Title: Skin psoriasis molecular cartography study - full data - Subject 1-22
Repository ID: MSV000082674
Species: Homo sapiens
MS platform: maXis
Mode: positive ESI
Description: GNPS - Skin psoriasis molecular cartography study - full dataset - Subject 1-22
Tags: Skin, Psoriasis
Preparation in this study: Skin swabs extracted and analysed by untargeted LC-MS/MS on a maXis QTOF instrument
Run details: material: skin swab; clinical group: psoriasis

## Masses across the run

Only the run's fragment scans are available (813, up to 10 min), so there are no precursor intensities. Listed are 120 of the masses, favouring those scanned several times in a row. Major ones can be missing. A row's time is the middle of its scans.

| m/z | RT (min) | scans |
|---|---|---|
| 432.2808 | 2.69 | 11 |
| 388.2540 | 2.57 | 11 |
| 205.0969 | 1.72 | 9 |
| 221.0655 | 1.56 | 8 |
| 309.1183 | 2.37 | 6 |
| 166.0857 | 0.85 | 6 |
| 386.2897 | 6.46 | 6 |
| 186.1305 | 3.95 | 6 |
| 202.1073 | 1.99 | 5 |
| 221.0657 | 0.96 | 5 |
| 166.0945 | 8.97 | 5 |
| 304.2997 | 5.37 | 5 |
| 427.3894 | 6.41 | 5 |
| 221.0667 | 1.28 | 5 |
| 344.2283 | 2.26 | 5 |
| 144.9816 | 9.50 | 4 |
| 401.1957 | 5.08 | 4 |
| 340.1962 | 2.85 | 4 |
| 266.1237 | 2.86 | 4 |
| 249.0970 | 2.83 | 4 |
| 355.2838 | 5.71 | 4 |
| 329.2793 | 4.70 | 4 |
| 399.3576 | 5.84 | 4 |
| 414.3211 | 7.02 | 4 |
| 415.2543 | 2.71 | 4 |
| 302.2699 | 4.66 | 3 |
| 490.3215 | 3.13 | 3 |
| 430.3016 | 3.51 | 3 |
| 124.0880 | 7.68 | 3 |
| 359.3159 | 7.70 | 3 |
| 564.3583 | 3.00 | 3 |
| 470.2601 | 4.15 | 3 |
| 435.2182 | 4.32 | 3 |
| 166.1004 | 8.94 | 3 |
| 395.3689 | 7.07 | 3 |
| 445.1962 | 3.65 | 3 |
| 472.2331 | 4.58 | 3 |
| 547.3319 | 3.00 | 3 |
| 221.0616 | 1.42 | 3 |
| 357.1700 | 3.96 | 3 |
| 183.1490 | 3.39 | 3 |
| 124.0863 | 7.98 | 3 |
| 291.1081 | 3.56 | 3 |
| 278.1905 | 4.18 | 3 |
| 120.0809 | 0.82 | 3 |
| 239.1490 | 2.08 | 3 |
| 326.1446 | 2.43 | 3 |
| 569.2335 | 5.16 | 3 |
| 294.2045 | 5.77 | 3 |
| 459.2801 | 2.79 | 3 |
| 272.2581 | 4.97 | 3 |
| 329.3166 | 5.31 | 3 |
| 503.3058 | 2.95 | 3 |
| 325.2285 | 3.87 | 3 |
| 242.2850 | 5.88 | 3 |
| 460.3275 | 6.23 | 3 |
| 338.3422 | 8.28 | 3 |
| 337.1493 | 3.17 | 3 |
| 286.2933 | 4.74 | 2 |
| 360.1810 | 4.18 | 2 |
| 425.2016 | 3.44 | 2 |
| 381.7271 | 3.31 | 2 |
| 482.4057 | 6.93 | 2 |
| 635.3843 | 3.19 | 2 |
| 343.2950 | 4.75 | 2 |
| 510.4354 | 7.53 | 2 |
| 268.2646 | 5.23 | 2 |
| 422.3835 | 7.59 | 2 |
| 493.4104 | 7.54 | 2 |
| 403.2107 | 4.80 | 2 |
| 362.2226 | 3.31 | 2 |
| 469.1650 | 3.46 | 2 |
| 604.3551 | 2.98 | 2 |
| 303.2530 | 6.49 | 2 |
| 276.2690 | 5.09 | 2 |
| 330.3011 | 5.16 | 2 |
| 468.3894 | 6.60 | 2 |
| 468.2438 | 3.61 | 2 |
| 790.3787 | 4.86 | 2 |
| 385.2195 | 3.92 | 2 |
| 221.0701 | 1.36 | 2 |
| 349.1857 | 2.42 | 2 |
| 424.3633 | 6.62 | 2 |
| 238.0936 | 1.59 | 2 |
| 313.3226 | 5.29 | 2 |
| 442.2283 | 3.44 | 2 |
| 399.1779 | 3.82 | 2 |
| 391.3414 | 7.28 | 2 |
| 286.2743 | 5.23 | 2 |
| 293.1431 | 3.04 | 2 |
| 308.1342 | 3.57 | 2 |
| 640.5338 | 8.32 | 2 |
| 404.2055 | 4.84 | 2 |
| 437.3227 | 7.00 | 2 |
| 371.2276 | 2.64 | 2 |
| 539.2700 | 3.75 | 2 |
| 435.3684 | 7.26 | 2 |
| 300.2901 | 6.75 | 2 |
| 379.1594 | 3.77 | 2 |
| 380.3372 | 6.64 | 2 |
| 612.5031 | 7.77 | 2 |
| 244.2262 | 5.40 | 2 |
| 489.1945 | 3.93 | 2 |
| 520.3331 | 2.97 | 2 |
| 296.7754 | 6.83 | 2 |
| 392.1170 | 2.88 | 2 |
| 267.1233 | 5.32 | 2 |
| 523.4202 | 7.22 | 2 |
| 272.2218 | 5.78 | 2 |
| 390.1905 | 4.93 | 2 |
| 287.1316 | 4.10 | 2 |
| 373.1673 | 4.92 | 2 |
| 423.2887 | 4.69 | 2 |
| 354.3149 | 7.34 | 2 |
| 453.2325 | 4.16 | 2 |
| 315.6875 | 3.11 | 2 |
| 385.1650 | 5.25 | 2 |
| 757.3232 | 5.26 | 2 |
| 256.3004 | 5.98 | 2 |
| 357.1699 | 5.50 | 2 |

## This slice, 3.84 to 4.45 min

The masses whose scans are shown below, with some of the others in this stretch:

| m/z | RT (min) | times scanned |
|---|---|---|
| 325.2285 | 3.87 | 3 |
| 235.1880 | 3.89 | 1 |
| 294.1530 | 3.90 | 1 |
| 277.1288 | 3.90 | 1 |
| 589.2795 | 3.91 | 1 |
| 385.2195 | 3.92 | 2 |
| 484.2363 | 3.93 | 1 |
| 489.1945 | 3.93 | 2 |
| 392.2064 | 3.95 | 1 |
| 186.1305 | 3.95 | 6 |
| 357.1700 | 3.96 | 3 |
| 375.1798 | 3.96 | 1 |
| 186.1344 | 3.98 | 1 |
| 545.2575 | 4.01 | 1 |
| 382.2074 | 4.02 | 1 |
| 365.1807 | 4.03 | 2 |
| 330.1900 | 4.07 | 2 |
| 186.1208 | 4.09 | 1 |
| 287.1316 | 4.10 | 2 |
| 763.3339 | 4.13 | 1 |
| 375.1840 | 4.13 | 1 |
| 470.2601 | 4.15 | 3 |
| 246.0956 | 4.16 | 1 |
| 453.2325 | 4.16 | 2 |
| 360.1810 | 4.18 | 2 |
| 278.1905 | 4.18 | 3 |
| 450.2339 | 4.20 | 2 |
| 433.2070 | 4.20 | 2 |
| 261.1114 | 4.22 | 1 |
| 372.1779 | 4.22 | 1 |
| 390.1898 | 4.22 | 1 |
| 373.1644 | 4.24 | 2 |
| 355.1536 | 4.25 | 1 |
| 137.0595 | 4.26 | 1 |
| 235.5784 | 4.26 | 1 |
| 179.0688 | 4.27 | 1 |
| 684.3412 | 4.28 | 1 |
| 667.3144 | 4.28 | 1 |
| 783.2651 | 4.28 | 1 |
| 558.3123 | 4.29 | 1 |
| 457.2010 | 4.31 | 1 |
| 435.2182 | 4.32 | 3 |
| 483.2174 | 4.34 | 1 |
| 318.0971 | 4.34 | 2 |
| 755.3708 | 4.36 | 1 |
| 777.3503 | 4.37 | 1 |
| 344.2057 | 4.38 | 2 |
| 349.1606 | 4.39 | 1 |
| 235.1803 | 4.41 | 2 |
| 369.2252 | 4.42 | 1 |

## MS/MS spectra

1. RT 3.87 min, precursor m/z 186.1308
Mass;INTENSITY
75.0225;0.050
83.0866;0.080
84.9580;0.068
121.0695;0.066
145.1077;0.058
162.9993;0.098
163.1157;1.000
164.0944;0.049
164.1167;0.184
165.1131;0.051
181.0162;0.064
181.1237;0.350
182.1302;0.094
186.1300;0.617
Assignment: Fragments with one fitting formula: 83.0866 C6H11+. No formula scored well. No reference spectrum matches.

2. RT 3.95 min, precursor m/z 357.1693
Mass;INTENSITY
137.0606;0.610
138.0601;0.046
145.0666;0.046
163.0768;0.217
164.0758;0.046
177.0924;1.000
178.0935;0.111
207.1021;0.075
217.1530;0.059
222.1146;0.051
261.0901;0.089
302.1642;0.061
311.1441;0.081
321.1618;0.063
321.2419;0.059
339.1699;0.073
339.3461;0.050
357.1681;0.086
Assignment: Composition C21H25O5+; not identified further. This scan alone may not settle the call. Confidence 0.96.
Assigned peaks:
  137.0606: C8H9O2+
  177.0924: C11H13O2+
  207.1021: C12H15O3+
  261.0901: C18H13O2+
  357.1681: C21H25O5+ precursor
Candidates for C21H26O6 [M+H-H2O]+, with the chance of each:
  Hexahydrocurcumin, COc1cc(CCC(=O)CC(O)CCc2ccc(O)c(OC)c2)ccc1O 0.26
  other 0.74

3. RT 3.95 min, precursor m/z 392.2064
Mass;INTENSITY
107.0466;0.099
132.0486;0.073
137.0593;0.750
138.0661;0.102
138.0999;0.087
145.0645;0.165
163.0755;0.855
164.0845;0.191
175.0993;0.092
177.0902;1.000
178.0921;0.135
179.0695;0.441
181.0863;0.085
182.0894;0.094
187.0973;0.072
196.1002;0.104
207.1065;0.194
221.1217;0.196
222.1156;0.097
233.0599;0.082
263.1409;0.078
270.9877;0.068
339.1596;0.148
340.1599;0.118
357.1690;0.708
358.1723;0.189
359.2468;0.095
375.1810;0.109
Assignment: Tentatively Hexahydrocurcumin, COc1cc(CCC(=O)CC(O)CCc2ccc(O)c(OC)c2)ccc1O (C21H26O6, [M+NH4]+). Confidence 0.58.
Assigned peaks:
  137.0593: C8H9O2+
  145.0645: C10H9O+
  163.0755: C10H11O2+
  164.0845: C10H12O2+•
  177.0902: C11H13O2+
  179.0695: C10H11O3+
  181.0863: C10H13O3+
  187.0973: C9H15O4+
  339.1596: C21H23O4+ loss of 2 H2O + NH3
  357.1690: C21H25O5+ loss of H2O + NH3
  375.1810: C21H27O6+ loss of NH3
Candidates for C21H26O6 [M+NH4]+, with the chance of each:
  Hexahydrocurcumin, COc1cc(CCC(=O)CC(O)CCc2ccc(O)c(OC)c2)ccc1O 0.58
  COc1cc(CCC(=O)CC(O)CCc2ccc(O)c(CO)c2)ccc1O 0.06
  COc1cc(CCC(=O)CC(O)CCCc2ccc(O)c(O)c2)ccc1O (in silico) 0.03
  other 0.33

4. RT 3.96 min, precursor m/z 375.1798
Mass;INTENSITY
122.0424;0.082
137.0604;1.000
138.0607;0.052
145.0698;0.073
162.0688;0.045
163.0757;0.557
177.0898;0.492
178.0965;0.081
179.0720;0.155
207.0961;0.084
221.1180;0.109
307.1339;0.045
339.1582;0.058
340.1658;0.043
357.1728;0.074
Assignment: Appears at about the same time as scan 3, and together they fit one molecule, C21H26O6, as [M+NH4]+ there and [M+H]+ here. Likely Hexahydrocurcumin, COc1cc(CCC(=O)CC(O)CCc2ccc(O)c(OC)c2)ccc1O or a close isomer (C21H26O6, [M+H]+). This scan alone may not settle the call. Confidence 0.74.
Assigned peaks:
  137.0604: C8H9O2+
  163.0757: C10H11O2+
  221.1180: C13H17O3+
  307.1339: C20H19O3+
  339.1582: C21H23O4+ loss of 2 H2O
  357.1728: C21H25O5+ loss of H2O
Candidates for C21H26O6 [M+H]+, with the chance of each:
  Hexahydrocurcumin, COc1cc(CCC(=O)CC(O)CCc2ccc(O)c(OC)c2)ccc1O 0.23
  5-hydroxy-1,7-bis(3-hydroxy-4-methoxyphenyl)heptan-3-one, COc1ccc(CCC(=O)CC(O)CCc2ccc(OC)c(O)c2)cc1O 0.04
  other 0.73

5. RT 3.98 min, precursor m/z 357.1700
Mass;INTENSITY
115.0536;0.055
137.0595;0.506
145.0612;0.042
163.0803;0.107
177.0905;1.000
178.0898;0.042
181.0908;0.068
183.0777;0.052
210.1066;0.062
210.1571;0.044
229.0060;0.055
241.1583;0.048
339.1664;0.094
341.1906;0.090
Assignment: Comes out with scan 4, and together they fit one molecule, C21H26O6, as [M+H]+ there and [M+H-H2O]+ here. The ion is then C21H25O5+.
Assigned peaks:
  115.0536: C9H7+
  137.0595: C8H9O2+
  177.0905: C11H13O2+
  241.1583: C17H21O+
Candidates for C21H26O6 [M+H-H2O]+, with the chance of each:
  Hexahydrocurcumin, COc1cc(CCC(=O)CC(O)CCc2ccc(O)c(OC)c2)ccc1O 0.26
  other 0.74

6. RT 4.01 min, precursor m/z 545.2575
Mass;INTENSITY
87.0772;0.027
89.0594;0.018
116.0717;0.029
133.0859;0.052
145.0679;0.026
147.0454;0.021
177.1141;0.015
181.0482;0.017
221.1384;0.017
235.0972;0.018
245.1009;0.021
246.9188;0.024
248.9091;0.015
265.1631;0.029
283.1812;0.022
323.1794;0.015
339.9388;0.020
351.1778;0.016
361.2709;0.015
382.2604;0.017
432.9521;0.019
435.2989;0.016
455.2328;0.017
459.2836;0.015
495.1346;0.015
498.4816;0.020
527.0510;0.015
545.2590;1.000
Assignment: Fragments with one fitting formula: 116.0717 C5H10NO2+, 89.0594 C4H9O2+. Commonly read as 89.0594 (polyethylene glycol unit), though other structures fit. No formula scored well. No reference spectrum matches.

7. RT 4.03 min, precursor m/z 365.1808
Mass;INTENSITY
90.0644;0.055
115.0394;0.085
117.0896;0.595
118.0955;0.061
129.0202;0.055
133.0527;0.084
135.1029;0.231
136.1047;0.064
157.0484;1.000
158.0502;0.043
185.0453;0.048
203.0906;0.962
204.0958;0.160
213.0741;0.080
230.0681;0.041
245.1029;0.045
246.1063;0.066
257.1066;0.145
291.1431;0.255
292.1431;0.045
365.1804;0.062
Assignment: Best ion formula, uncertain: C16H29O9+. This ion alone may not settle the call.

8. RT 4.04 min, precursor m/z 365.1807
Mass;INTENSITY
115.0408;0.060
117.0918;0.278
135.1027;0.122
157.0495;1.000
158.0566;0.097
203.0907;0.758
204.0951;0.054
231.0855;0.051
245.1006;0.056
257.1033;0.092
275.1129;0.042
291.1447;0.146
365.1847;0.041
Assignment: C16H29O9+; most likely C16H28O9 as [M+H]+. No structure assigned. Confidence 0.93. Likely class: Carboxylic acids and derivatives.
Assigned peaks:
  117.0918: C6H13O2+
  135.1027: C6H15O3+
  157.0495: C7H9O4+
  203.0907: C9H15O5+
  231.0855: C10H15O6+
  245.1006: C11H17O6+
  275.1129: C12H19O7+ loss of C4H10O2
  291.1447: C13H23O7+ loss of C3H6O2
  365.1847: C16H29O9+ precursor
Candidates for C16H28O9 [M+H]+, with the chance of each:
  CCOCCOCCOC(=O)CC(O)(CC(=O)OCC)C(=O)OCC (in silico) 0.19
  other 0.81

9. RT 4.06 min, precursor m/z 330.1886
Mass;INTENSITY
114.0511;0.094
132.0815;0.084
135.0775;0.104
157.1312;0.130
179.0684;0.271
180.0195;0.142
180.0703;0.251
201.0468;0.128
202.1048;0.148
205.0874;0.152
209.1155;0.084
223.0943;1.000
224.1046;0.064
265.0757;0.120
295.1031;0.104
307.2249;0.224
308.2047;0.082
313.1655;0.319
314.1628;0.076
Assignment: Composition C14H29NNaO6+; not identified further. This ion alone may not settle the call. Some main peaks are unassigned, so the spectrum may be mixed.

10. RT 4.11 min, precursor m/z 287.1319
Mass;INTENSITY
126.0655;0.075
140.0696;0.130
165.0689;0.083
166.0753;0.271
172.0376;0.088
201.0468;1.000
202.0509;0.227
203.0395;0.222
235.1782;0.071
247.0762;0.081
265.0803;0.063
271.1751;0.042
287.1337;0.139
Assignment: Tentatively 1-[(4-Chlorophenyl)phenylmethyl]piperazine, Clc1ccc(C(c2ccccc2)N2CCNCC2)cc1 (C17H19ClN2, [M+H]+). This scan alone may not settle the call. Confidence 0.66.
Assigned peaks:
  165.0689: C13H9+
  201.0468: C13H10Cl+ loss of C4H10N2
  287.1337: C17H20ClN2+ precursor
Candidates for C17H19ClN2 [M+H]+, with the chance of each:
  1-[(4-Chlorophenyl)phenylmethyl]piperazine, Clc1ccc(C(c2ccccc2)N2CCNCC2)cc1 0.66
  other 0.34

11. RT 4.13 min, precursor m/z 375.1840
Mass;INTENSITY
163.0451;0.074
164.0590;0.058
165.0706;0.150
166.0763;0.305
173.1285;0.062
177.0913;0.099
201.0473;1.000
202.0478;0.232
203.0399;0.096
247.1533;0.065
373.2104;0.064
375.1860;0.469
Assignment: C21H27ClN2O2, [M+H]+: Hydroxyzine or an isomer (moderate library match). C1CN(CCOCCO)CCN1C(c1ccccc1)c1ccc(Cl)cc1.
Assigned peaks:
  165.0706: C13H9+
  173.1285: C8H17N2O2+
  201.0473: C13H10Cl+
  375.1860: C21H28ClN2O2+ precursor

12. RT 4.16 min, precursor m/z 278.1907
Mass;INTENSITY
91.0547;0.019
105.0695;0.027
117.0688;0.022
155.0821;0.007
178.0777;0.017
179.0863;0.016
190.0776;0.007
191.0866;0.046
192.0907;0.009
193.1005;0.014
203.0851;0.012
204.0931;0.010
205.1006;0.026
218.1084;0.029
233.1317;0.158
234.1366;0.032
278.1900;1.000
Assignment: Composition C20H24N+; not identified further. Confidence 1.00. Likely class: Dibenzocycloheptenes.
Assigned peaks:
  91.0547: C7H7+
  105.0695: C8H9+
  117.0688: C9H9+
  178.0777: C14H10+•
  179.0863: C14H11+ loss of C6H13N
  191.0866: C15H11+ loss of C5H13N
  193.1005: C15H13+ loss of C5H11N
  205.1006: C16H13+ loss of C4H11N
  218.1084: C17H14+•
  233.1317: C18H17+ loss of C2H7N
  278.1900: C20H24N+ precursor

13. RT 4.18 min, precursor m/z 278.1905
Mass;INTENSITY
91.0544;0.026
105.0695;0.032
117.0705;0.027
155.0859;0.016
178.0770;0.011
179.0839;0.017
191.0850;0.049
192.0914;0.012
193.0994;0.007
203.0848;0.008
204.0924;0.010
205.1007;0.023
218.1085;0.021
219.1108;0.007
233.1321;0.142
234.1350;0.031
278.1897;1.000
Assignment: Composition C20H24N+; not identified further. Confidence 1.00. Likely class: Dibenzocycloheptenes.
Assigned peaks:
  91.0544: C7H7+
  105.0695: C8H9+
  117.0705: C9H9+
  155.0859: C12H11+
  191.0850: C15H11+ loss of C5H13N
  205.1007: C16H13+ loss of C4H11N
  218.1085: C17H14+•
  233.1321: C18H17+ loss of C2H7N
  278.1897: C20H24N+ precursor

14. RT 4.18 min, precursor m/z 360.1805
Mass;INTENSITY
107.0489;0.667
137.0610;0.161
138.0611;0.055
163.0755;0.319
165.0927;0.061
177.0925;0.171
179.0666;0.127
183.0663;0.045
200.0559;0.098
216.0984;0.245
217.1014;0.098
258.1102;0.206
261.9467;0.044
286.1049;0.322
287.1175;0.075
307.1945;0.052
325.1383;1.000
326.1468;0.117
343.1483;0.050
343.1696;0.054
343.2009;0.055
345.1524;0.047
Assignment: Best ion formula, uncertain: C20H26NO5+.

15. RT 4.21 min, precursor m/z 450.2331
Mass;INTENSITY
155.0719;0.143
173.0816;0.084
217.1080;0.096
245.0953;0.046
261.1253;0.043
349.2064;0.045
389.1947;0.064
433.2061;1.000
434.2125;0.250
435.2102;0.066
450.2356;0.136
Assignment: Tentatively 1,4,7,14,17,20-hexaoxacyclohexacosane-8,13,21,26-tetrone, O=C1CCCCC(=O)OCCOCCOC(=O)CCCCC(=O)OCCOCCO1 (C20H32O10, [M+NH4]+). Confidence 0.68. Likely class: Carboxylic acids and derivatives.
Assigned peaks:
  155.0719: C11H9N+•
  173.0816: C8H13O4+
  217.1080: C10H17O5+
  245.0953: C18H13O+
  433.2061: C20H33O10+ loss of NH3
  434.2125: C20H34O10+•
  450.2356: C20H36NO10+ precursor
Candidates for C20H32O10 [M+NH4]+, with the chance of each:
  1,4,7,14,17,20-hexaoxacyclohexacosane-8,13,21,26-tetrone, O=C1CCCCC(=O)OCCOCCOC(=O)CCCCC(=O)OCCOCCO1 0.68
  other 0.32

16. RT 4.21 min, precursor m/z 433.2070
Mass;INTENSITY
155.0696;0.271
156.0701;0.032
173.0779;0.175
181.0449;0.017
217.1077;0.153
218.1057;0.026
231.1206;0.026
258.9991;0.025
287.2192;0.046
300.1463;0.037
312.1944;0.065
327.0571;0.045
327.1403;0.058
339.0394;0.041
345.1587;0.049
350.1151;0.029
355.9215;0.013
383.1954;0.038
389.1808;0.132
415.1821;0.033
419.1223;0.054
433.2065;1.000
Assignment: Elutes with scan 15, and together they fit one molecule, C20H32O10, as [M+NH4]+ there and [M+H]+ here. The ion is then C20H33O10+.

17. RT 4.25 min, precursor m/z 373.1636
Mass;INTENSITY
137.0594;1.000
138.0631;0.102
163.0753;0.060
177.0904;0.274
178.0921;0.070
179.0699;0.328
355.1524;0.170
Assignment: [M+H]+, C21H24O6, Oc1ccc(CCC(=O)CC(=O)CCc2ccc(O)c(OC)c2)cc1OC, Tetrahydrocurcumin [level 2] Regioisomers cannot be ruled out by MS2. (Phenylpropanoids and polyketides > Diarylheptanoids).
Assigned peaks:
  137.0594: C8H9O2+ (piece *Cc1ccc(O)c(OC)c1)
  163.0753: C10H11O2+
  177.0904: C11H13O2+
  179.0699: C10H11O3+ (piece *C(=O)CCc1ccc(O)c(OC)c1)
  355.1524: C21H23O5+ loss of H2O

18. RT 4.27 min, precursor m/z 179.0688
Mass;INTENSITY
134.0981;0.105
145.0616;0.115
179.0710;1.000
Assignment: Composition C10H11O3+; not identified further. May be an in-source fragment.

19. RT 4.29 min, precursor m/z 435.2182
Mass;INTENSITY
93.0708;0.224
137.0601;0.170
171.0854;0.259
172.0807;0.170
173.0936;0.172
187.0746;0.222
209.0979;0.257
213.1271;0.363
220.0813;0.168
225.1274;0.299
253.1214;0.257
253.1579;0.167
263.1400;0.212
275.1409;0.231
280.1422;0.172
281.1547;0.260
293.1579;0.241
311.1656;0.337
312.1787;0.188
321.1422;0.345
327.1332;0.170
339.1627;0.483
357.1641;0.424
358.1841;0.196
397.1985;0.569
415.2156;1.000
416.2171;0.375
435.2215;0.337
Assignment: Tentatively Triamcinolone acetonide, CC1(C)OC2CC3C4CCC5=CC(=O)C=CC5(C)C4(F)C(O)CC3(C)C2(C(=O)CO)O1 (C24H31FO6, [M+H]+).

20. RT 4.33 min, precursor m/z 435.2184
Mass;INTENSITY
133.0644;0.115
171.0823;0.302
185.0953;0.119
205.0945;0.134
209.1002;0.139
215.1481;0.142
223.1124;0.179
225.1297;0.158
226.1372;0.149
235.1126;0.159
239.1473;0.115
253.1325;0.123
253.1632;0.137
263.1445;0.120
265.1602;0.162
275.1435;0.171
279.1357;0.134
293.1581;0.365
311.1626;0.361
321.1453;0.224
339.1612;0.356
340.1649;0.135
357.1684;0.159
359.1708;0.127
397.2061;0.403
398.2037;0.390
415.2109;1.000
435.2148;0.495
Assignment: [M+H]+ of C24H31FO6: Triamcinolone acetonide, CC1(C)OC2CC3C4CCC5=CC(=O)C=CC5(C)C4(F)C(O)CC3(C)C2(C(=O)CO)O1, or an isomer much like it. Confidence 0.93. Likely class: Steroids and steroid derivatives.
Assigned peaks:
  133.0644: C9H9O+
  171.0823: C9H12FO2+
  185.0953: C13H13O+
  225.1297: C13H18FO2+
  239.1473: C10H23O6+
  253.1632: C11H25O6+
  263.1445: C16H20FO2+
  275.1435: C17H20FO2+
  311.1626: C20H23O3+
  415.2109: C24H31O6+ loss of HF
  435.2148: C24H32FO6+ precursor
Candidates for C24H31FO6 [M+H]+, with the chance of each:
  Triamcinolone acetonide, CC1(C)OC2CC3C4CCC5=CC(=O)C=CC5(C)C4(F)C(O)CC3(C)C2(C(=O)CO)O1 0.44
  CC1(C)OC2CC3C4CCC5=CCC(=O)C6OC(CC3(C)C2(C(=O)CO)O1)C4(F)C56C 0.05
  CC1(C)OC2CC3C4CCC56C=CC(=O)C5C6(C)C4(F)C(O)CC3(C)C2(C(=O)CO)O1 0.04
  CC1(C)OC2CC3C4CC(F)C5=CC(=O)CCC5(C)C4C(=O)CC3(C)C2(C(=O)CO)O1 (in silico) 0.03
  other 0.44

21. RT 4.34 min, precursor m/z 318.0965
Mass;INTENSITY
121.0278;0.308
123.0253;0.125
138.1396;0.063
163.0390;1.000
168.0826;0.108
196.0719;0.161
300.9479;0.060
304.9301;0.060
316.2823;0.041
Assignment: Best ion formula, uncertain: C16H16NO6+. Confidence 0.85.
Assigned peaks:
  121.0278: C7H5O2+
  163.0390: C9H7O3+
  196.0719: C10H12O4+•

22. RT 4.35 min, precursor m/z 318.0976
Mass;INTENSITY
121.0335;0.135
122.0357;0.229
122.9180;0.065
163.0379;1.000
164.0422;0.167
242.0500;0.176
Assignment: Composition C16H16NO6+; not identified further. Confidence 0.97.
Assigned peaks:
  122.0357: C7H6O2+•
  163.0379: C9H7O3+

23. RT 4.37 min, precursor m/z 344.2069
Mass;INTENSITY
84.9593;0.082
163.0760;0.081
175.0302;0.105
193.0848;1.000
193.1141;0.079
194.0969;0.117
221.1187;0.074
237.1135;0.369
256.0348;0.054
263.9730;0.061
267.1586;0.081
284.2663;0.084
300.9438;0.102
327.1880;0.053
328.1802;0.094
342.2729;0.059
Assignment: No formula scored well. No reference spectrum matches.

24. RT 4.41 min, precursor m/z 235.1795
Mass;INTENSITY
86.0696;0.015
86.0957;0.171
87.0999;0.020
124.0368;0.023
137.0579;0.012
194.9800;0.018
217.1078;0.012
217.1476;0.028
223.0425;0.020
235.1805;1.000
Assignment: C14H23N2O+; most likely C14H22N2O as [M+H]+. No structure assigned. Confidence 0.74.
Assigned peaks:
  86.0957: C5H12N+
  217.1476: C14H19NO+•
  235.1805: C14H23N2O+ precursor

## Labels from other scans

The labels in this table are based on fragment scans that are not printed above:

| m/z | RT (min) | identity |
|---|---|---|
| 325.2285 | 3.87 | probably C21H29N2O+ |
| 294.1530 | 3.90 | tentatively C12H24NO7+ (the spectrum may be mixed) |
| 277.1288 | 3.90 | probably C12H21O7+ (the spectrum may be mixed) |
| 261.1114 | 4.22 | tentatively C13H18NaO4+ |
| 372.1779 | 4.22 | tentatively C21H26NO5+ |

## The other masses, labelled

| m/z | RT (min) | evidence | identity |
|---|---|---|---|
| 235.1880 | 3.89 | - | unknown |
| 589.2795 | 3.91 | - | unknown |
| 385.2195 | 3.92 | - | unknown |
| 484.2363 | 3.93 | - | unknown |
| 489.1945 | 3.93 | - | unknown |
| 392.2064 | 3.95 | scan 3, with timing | probably [M+NH4]+ of the molecule that gives 375.1798 (likely Hexahydrocurcumin or an isomer) |
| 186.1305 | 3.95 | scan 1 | unknown |
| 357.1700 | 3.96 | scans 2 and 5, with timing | probably [M+H-H2O]+ of the molecule that gives 375.1798 (likely Hexahydrocurcumin or an isomer) |
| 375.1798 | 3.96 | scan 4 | likely Hexahydrocurcumin or an isomer, C21H26O6 [M+H]+ |
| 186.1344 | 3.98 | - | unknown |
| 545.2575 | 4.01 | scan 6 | unknown |
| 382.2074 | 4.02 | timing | probably [M+NH4]+ of the molecule that gives 365.1807 (C16H28O9) |
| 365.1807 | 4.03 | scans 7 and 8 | probably C16H28O9 [M+H]+ |
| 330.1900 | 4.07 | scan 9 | probably C14H29NNaO6+ (the spectrum may be mixed) |
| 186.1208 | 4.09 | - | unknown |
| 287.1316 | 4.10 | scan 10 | tentatively 1-[(4-Chlorophenyl)phenylmethyl]piperazine, C17H19ClN2 [M+H]+ |
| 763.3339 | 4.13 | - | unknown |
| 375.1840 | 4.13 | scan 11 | tentatively Hydroxyzine or an isomer, C21H27ClN2O2 [M+H]+ |
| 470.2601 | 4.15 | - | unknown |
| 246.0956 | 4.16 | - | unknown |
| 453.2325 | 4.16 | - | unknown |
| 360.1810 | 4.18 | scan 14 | tentatively C20H26NO5+ |
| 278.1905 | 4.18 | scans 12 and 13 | C20H24N+ |
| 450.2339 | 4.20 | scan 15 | tentatively 1,4,7,14,17,20-hexaoxacyclohexacosane-8,13,21,26-tetrone, C20H32O10 [M+NH4]+, usually a lab contaminant |
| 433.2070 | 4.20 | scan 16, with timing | probably [M+H]+ of the molecule that gives 450.2339 (C20H32O10), usually a lab contaminant |
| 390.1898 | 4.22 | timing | probably [M+NH4]+ of the molecule that gives 373.1644 (putatively Tetrahydrocurcumin) |
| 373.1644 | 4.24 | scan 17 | putatively Tetrahydrocurcumin, C21H24O6 [M+H]+ |
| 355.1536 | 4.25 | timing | probably [M+H-H2O]+ of the molecule that gives 373.1644 (putatively Tetrahydrocurcumin) |
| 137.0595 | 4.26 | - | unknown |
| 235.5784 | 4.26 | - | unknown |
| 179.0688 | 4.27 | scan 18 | probably C10H11O3+ |
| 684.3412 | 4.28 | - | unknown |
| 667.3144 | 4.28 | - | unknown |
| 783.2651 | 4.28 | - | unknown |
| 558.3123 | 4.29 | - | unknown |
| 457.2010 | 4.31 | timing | probably [M+Na]+ of the molecule that gives 435.2182 (Triamcinolone acetonide or an isomer) |
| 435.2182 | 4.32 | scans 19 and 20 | Triamcinolone acetonide or an isomer, C24H31FO6 [M+H]+ |
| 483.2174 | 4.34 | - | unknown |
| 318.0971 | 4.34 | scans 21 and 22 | tentatively C16H16NO6+ |
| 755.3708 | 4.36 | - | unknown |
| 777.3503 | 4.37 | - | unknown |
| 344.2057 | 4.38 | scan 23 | unknown |
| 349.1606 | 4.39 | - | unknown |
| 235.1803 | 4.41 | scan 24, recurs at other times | probably C14H22N2O [M+H]+ (perhaps background, or a peak's tail) |
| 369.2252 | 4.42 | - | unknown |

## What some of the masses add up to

- At 3.96 min, 3 masses probably come from one molecule, likely Hexahydrocurcumin or an isomer (C21H26O6): 375.1798 [M+H]+, 392.2064 [M+NH4]+ and 357.1700 [M+H-H2O]+.
- At 4.03 min, 2 masses probably come from one molecule, C16H28O9: 365.1807 [M+H]+ and 382.2074 [M+NH4]+.
- At 4.20 min, 2 masses probably come from one molecule, tentatively 1,4,7,14,17,20-hexaoxacyclohexacosane-8,13,21,26-tetrone (C20H32O10), usually a lab contaminant: 450.2339 [M+NH4]+ and 433.2070 [M+H]+.
- At 4.24 min, 3 masses probably come from one molecule, putatively Tetrahydrocurcumin (C21H24O6): 373.1644 [M+H]+, 390.1898 [M+NH4]+ and 355.1536 [M+H-H2O]+.
- At 4.32 min, 2 masses probably come from one molecule, Triamcinolone acetonide or an isomer (C24H31FO6): 435.2182 [M+H]+ and 457.2010 [M+Na]+.